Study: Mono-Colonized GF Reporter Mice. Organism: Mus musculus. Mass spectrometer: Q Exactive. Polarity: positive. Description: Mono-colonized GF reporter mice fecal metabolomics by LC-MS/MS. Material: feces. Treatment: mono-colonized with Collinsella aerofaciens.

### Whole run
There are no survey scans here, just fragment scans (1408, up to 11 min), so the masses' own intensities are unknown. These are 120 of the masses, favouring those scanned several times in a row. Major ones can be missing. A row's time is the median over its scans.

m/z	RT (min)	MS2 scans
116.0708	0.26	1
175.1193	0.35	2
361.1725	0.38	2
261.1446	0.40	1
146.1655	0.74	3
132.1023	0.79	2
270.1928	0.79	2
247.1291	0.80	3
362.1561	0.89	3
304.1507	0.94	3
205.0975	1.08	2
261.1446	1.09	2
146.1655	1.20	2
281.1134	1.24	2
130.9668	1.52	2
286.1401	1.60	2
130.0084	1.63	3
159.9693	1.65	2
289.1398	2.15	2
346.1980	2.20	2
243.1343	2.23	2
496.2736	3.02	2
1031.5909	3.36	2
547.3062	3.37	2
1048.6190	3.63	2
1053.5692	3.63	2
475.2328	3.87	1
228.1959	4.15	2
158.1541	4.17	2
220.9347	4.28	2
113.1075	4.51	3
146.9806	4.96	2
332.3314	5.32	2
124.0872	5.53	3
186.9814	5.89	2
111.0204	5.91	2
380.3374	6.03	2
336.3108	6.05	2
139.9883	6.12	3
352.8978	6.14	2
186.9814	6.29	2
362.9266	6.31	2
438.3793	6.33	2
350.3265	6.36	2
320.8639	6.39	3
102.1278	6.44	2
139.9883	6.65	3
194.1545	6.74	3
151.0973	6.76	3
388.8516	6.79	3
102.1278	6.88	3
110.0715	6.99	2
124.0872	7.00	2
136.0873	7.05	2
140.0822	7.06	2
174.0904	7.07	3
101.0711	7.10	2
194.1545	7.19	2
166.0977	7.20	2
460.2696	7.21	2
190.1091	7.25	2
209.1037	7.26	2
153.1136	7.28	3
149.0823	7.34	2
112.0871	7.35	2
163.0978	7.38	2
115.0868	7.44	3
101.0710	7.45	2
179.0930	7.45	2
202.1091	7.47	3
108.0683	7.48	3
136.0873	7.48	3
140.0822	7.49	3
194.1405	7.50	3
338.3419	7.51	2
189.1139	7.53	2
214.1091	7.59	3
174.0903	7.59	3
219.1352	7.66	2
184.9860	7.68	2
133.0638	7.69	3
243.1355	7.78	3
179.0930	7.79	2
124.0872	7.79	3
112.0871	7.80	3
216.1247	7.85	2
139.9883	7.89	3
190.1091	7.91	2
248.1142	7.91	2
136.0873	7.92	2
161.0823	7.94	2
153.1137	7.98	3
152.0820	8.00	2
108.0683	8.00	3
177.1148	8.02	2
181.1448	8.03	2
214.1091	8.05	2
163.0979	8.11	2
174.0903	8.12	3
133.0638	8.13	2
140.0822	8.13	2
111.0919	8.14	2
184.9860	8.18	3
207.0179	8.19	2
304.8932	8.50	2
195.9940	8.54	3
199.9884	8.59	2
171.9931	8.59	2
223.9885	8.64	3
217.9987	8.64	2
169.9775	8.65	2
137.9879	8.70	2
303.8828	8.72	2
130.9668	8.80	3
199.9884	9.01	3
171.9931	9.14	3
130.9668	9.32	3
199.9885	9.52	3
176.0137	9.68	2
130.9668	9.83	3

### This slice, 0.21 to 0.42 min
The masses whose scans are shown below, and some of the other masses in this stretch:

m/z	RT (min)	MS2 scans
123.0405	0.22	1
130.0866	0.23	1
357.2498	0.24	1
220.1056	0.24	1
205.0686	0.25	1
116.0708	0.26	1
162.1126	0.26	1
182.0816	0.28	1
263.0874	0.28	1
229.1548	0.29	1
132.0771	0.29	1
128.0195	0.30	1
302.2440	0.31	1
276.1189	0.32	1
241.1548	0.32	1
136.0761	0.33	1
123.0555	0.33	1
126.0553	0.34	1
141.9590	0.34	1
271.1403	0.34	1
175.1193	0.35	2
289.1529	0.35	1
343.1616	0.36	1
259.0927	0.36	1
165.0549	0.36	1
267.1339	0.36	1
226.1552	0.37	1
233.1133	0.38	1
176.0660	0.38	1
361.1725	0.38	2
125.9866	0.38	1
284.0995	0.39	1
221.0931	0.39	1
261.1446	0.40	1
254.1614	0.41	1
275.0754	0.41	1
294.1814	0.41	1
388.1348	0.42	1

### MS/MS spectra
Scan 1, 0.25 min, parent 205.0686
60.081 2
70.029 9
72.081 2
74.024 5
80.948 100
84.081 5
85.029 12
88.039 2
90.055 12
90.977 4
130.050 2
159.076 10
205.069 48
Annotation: Ion formula probably C6H14NaO6+. Some main peaks are unassigned, so the spectrum may be mixed.

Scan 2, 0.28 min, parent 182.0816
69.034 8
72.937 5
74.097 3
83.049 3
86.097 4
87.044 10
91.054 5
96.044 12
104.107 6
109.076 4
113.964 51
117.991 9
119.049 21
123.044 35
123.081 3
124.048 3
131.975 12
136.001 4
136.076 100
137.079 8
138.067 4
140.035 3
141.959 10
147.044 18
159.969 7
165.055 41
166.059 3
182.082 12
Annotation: [M+H]+ of C9H11NO3, probably Tyrosine, NC(Cc1ccc(O)cc1)C(=O)O.
Ranked candidates for C9H11NO3 [M+H]+:
Tyrosine, NC(Cc1ccc(O)cc1)C(=O)O (75%)
something else (25%)
Fragment ions:
m/z 69.034 C4H5O+
m/z 87.044 C4H7O2+
m/z 91.054 C7H7+ benzyl/tropylium
m/z 96.044 C5H6NO+
m/z 119.049 C8H7O+
m/z 123.044 C7H7O2+
m/z 136.076 C8H10NO+ tyrosine immonium
m/z 147.044 C9H7O2+
m/z 165.055 C9H9O3+
m/z 182.082 C9H12NO3+ (precursor)

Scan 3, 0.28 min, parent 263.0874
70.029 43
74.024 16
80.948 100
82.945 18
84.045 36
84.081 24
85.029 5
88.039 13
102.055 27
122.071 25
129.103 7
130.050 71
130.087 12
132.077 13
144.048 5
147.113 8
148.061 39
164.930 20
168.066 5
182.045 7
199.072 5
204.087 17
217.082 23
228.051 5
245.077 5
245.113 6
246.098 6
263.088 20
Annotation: The ion is C9H15N2O7+.
Fragment ions:
m/z 70.029 C3H4NO+
m/z 74.024 C2H4NO2+
m/z 84.045 C4H6NO+
m/z 84.081 C5H10N+
m/z 85.029 C4H5O2+
m/z 88.039 C3H6NO2+
m/z 102.055 C4H8NO2+
m/z 129.103 C6H13N2O+
m/z 130.050 C5H8NO3+
m/z 130.087 C6H12NO2+
m/z 147.113 C6H15N2O2+
m/z 148.061 C5H10NO4+
m/z 168.066 C8H10NO3+
m/z 182.045 C8H8NO4+
m/z 199.072 C8H11N2O4+
m/z 204.087 C8H14NO5+
m/z 217.082 C8H13N2O5+
m/z 228.051 C9H10NO6+
m/z 245.077 C9H13N2O6+
m/z 263.088 C9H15N2O7+ (precursor)

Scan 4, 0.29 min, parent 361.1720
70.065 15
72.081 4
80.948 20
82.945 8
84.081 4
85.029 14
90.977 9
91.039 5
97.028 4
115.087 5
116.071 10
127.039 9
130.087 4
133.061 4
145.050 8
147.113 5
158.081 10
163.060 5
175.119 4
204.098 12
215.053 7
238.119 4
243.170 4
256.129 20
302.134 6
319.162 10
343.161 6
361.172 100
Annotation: Ion C14H25N4O7+, likely [M+H]+ of C14H24N4O7; structure open.
Ranked candidates for C14H24N4O7 [M+H]+:
CC(=O)NC(CCCN=C1NC(=O)C(CC(O)C(O)CO)N1)C(=O)O (in silico) (16%)
something else (84%)
Fragment ions:
m/z 70.065 C4H8N+
m/z 72.081 C4H10N+
m/z 84.081 C5H10N+
m/z 85.029 C4H5O2+
m/z 91.039 C3H7O3+
m/z 97.028 C5H5O2+
m/z 115.087 C5H11N2O+
m/z 116.071 C5H10NO2+
m/z 127.039 C6H7O3+
m/z 130.087 C6H12NO2+
m/z 133.061 C4H9N2O3+
m/z 145.050 C6H9O4+
m/z 147.113 C6H15N2O2+
m/z 158.081 C7H12NO3+
m/z 163.060 C6H11O5+
m/z 175.119 C6H15N4O2+
m/z 204.098 C7H14N3O4+
m/z 215.053 C7H9N3O5+•
m/z 238.119 C11H16N3O3+
m/z 243.170 C12H23N2O3+
m/z 256.129 C11H18N3O4+
m/z 302.134 C12H20N3O6+
m/z 319.162 C12H23N4O6+
m/z 343.161 C14H23N4O6+
m/z 361.172 C14H25N4O7+ (precursor)

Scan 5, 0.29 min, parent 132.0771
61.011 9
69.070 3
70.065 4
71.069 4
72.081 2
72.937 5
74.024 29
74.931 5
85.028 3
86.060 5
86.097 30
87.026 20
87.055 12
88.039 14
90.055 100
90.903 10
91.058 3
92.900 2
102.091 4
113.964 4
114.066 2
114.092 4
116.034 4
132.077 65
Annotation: Tentatively Creatine, CN(CC(=O)O)C(=N)N (C4H9N3O2, [M+H]+).
Ranked candidates for C4H9N3O2 [M+H]+:
Creatine, CN(CC(=O)O)C(=N)N (60%)
2-carbamimidamidopropanoic acid, CC(NC(=N)N)C(=O)O (8%)
something else (32%)
Fragment ions:
m/z 74.024 C2H4NO2+
m/z 87.055 C3H7N2O+
m/z 88.039 C3H6NO2+
m/z 90.055 C3H8NO2+
m/z 132.077 C4H10N3O2+ (precursor)

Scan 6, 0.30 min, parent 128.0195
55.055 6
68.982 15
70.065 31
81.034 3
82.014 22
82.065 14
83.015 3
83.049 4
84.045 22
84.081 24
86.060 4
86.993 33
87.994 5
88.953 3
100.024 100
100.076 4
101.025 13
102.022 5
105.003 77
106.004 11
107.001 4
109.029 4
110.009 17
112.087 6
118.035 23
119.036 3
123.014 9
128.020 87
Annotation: Probably not a sample metabolite as such: magnesium adduct ion, MgC3H6NO3+.

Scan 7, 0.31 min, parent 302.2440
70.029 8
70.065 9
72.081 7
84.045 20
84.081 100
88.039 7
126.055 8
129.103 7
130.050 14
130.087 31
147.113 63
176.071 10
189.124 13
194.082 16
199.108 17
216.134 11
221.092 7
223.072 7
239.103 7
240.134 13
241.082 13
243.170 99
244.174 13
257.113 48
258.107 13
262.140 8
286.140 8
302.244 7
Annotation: Ion formula probably C15H32N3O3+.
Fragment ions:
m/z 70.029 C3H4NO+
m/z 70.065 C4H8N+
m/z 72.081 C4H10N+
m/z 84.045 C4H6NO+
m/z 84.081 C5H10N+
m/z 88.039 C3H6NO2+
m/z 126.055 C6H8NO2+
m/z 129.103 C6H13N2O+
m/z 130.050 C5H8NO3+
m/z 130.087 C6H12NO2+
m/z 147.113 C6H15N2O2+
m/z 189.124 C8H17N2O3+
m/z 216.134 C9H18N3O3+
m/z 243.170 C12H23N2O3+
m/z 302.244 C15H32N3O3+ (precursor)

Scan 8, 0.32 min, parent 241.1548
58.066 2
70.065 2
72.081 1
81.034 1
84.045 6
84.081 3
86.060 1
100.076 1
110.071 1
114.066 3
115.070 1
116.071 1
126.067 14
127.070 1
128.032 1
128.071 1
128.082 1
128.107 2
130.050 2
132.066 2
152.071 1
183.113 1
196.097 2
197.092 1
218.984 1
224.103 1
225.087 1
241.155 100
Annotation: Ion formula probably C12H21N2O3+. A better scan would help confirm this.
Fragment ions:
m/z 58.066 C3H8N+
m/z 70.065 C4H8N+
m/z 72.081 C4H10N+
m/z 81.034 C5H5O+
m/z 84.045 C4H6NO+
m/z 84.081 C5H10N+
m/z 86.060 C4H8NO+
m/z 100.076 C5H10NO+
m/z 128.107 C7H14NO+
m/z 130.050 C5H8NO3+
m/z 132.066 C5H10NO3+
m/z 152.071 C8H10NO2+
m/z 183.113 C9H15N2O2+
m/z 196.097 C10H14NO3+
m/z 197.092 C9H13N2O3+
m/z 241.155 C12H21N2O3+ (precursor)

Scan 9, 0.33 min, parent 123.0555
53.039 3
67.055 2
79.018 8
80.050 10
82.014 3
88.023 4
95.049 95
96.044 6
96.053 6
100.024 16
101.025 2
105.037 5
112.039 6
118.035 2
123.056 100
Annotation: Ion C6H7N2O+, likely [M+H]+ of C6H6N2O; structure open.

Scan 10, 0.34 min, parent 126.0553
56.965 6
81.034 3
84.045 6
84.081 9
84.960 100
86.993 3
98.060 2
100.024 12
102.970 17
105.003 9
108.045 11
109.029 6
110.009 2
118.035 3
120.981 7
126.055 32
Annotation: The ion is C6H8NO2+. Some main peaks are unassigned, so the spectrum may be mixed.

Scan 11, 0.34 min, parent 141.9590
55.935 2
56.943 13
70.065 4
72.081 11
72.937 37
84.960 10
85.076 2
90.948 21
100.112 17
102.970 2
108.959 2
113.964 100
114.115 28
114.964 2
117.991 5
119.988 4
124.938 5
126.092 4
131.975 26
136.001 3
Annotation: Likely inorganic or metal-containing ion.

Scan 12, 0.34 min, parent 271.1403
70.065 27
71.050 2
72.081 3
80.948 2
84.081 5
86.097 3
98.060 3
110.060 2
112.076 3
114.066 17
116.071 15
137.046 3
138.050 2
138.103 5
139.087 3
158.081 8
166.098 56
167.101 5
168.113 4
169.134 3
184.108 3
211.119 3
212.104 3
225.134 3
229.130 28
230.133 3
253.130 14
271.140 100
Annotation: Tentatively CC(=O)NC(CCCNc1nc(O)c(C)[nH]1)C(=O)O (C11H18N4O4, [M+H]+).
Ranked candidates for C11H18N4O4 [M+H]+:
CC(=O)NC(CCCNc1nc(O)c(C)[nH]1)C(=O)O (54%)
something else (46%)
Fragment ions:
m/z 70.065 C4H8N+
m/z 72.081 C4H10N+
m/z 84.081 C5H10N+
m/z 86.097 C5H12N+
m/z 98.060 C5H8NO+
m/z 112.076 C6H10NO+
m/z 114.066 C4H8N3O+
m/z 116.071 C5H10NO2+
m/z 137.046 C5H5N4O+
m/z 138.103 C7H12N3+
m/z 139.087 C7H11N2O+
m/z 158.081 C7H12NO3+
m/z 166.098 C8H12N3O+
m/z 168.113 C8H14N3O+
m/z 169.134 C9H17N2O+
m/z 184.108 C8H14N3O2+
m/z 211.119 C9H15N4O2+
m/z 212.104 C9H14N3O3+
m/z 225.134 C10H17N4O2+
m/z 229.130 C9H17N4O3+
m/z 253.130 C11H17N4O3+
m/z 271.140 C11H19N4O4+ (precursor)

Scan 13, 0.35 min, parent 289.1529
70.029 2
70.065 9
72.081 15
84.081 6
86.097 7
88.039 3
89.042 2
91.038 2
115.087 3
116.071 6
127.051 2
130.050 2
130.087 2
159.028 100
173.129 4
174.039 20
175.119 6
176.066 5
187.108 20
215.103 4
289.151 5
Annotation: Fragments with one fitting formula: 116.071 C5H10NO2+, 86.097 C5H12N+, 84.081 C5H10N+, 72.081 C4H10N+, 70.065 C4H8N+.

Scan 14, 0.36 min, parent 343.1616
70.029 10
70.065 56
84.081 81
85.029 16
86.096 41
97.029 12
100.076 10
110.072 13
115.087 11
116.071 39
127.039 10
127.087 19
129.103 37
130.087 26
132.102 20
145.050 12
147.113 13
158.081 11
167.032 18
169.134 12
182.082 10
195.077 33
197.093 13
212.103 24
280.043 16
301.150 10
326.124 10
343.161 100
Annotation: Ion formula probably C14H23N4O6+.
Fragment ions:
m/z 70.029 C3H4NO+
m/z 70.065 C4H8N+
m/z 84.081 C5H10N+
m/z 85.029 C4H5O2+
m/z 86.096 C5H12N+
m/z 97.029 C5H5O2+
m/z 100.076 C5H10NO+
m/z 110.072 C5H8N3+
m/z 115.087 C5H11N2O+
m/z 116.071 C5H10NO2+
m/z 127.039 C6H7O3+
m/z 127.087 C6H11N2O+
m/z 129.103 C6H13N2O+
m/z 130.087 C6H12NO2+
m/z 132.102 C6H14NO2+
m/z 147.113 C6H15N2O2+
m/z 158.081 C7H12NO3+
m/z 169.134 C9H17N2O+
m/z 182.082 C9H12NO3+
m/z 195.077 C9H11N2O3+
m/z 197.093 C9H13N2O3+
m/z 212.103 C9H14N3O3+
m/z 301.150 C12H21N4O5+
m/z 343.161 C14H23N4O6+ (precursor)

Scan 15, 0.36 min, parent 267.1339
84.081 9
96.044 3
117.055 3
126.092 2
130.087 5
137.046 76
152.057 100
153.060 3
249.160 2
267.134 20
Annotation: The ion is C13H19N2O4+. A better scan would help confirm this.

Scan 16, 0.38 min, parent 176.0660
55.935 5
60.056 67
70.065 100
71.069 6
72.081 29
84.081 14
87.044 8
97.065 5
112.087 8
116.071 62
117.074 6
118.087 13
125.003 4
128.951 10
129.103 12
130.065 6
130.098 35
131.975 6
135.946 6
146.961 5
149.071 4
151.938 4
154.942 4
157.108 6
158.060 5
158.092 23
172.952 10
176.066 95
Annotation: Ranked ion formulas (unconfirmed): C5H10N3O4+ 0.09.

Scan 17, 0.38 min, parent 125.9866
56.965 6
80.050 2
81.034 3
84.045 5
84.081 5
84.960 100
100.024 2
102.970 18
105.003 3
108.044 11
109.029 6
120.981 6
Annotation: Probably not a sample metabolite as such: calcium adduct ion, CaC3H4NO2+.

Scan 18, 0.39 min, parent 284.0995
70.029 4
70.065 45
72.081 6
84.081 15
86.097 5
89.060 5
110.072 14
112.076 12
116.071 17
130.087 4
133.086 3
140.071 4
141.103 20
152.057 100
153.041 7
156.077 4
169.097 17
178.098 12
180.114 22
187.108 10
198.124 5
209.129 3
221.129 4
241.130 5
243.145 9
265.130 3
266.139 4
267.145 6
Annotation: Ion C10H14N5O5+, likely [M+H]+ of C10H13N5O5; structure open.
Ranked candidates for C10H13N5O5 [M+H]+:
Guanosine, Nc1nc2c(ncn2C2OC(CO)C(O)C2O)c(=O)[nH]1 (11%)
Crotonoside, Nc1nc(O)nc2c1ncn2C1OC(CO)C(O)C1O (3%)
something else (86%)
Fragment ions:
m/z 70.029 C3H4NO+
m/z 70.065 C4H8N+
m/z 72.081 C4H10N+
m/z 84.081 C5H10N+
m/z 89.060 C4H9O2+
m/z 110.072 C5H8N3+
m/z 112.076 C6H10NO+
m/z 116.071 C5H10NO2+
m/z 141.103 C7H13N2O+
m/z 152.057 C5H6N5O+
m/z 153.041 C5H5N4O2+
m/z 156.077 C6H10N3O2+
m/z 169.097 C8H13N2O2+
m/z 178.098 C9H12N3O+
m/z 180.114 C9H14N3O+

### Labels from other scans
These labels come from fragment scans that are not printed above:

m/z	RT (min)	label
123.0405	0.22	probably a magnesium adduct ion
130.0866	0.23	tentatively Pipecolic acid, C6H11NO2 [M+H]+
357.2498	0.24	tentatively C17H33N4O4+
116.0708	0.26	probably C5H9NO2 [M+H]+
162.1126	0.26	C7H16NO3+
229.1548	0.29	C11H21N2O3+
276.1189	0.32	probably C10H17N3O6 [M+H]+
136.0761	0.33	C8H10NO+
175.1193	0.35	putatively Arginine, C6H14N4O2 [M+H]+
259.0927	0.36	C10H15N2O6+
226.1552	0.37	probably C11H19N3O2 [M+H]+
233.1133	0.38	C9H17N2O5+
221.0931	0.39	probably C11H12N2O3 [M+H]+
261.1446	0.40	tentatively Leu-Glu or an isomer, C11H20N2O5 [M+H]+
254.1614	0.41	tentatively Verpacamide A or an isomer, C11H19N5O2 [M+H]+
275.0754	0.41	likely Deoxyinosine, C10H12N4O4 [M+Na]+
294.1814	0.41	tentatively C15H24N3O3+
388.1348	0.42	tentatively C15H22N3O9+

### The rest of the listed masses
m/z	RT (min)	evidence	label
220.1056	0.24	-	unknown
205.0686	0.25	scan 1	tentatively C6H14NaO6+ (the spectrum may be mixed)
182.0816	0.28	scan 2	likely Tyrosine, C9H11NO3 [M+H]+
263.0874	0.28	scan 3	C9H15N2O7+
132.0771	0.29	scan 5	tentatively Creatine, C4H9N3O2 [M+H]+
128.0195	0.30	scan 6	probably a magnesium adduct ion
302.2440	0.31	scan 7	tentatively C15H32N3O3+
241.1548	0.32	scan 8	tentatively C12H21N2O3+
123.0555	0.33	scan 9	probably C6H6N2O [M+H]+
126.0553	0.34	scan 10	probably C6H8NO2+ (the spectrum may be mixed)
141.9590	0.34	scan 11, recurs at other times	probably an inorganic or metal-containing ion (perhaps background, or a peak's tail)
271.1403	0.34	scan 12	tentatively CC(=O)NC(CCCNc1nc(O)c(C)[nH]1)C(=O)O, C11H18N4O4 [M+H]+
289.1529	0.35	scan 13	unknown
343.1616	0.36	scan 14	tentatively C14H23N4O6+
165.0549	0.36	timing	probably [M+H-NH3]+ of the molecule that gives 182.0816 (likely Tyrosine)
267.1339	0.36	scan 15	probably C13H19N2O4+
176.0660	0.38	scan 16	unknown
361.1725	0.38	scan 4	probably C14H24N4O7 [M+H]+
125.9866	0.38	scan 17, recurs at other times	probably a calcium adduct ion (perhaps background, or a peak's tail)
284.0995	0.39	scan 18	probably C10H13N5O5 [M+H]+

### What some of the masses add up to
- At 0.28 min, 2 masses probably come from one molecule, likely Tyrosine (C9H11NO3): 182.0816 [M+H]+ and 165.0549 [M+H-NH3]+.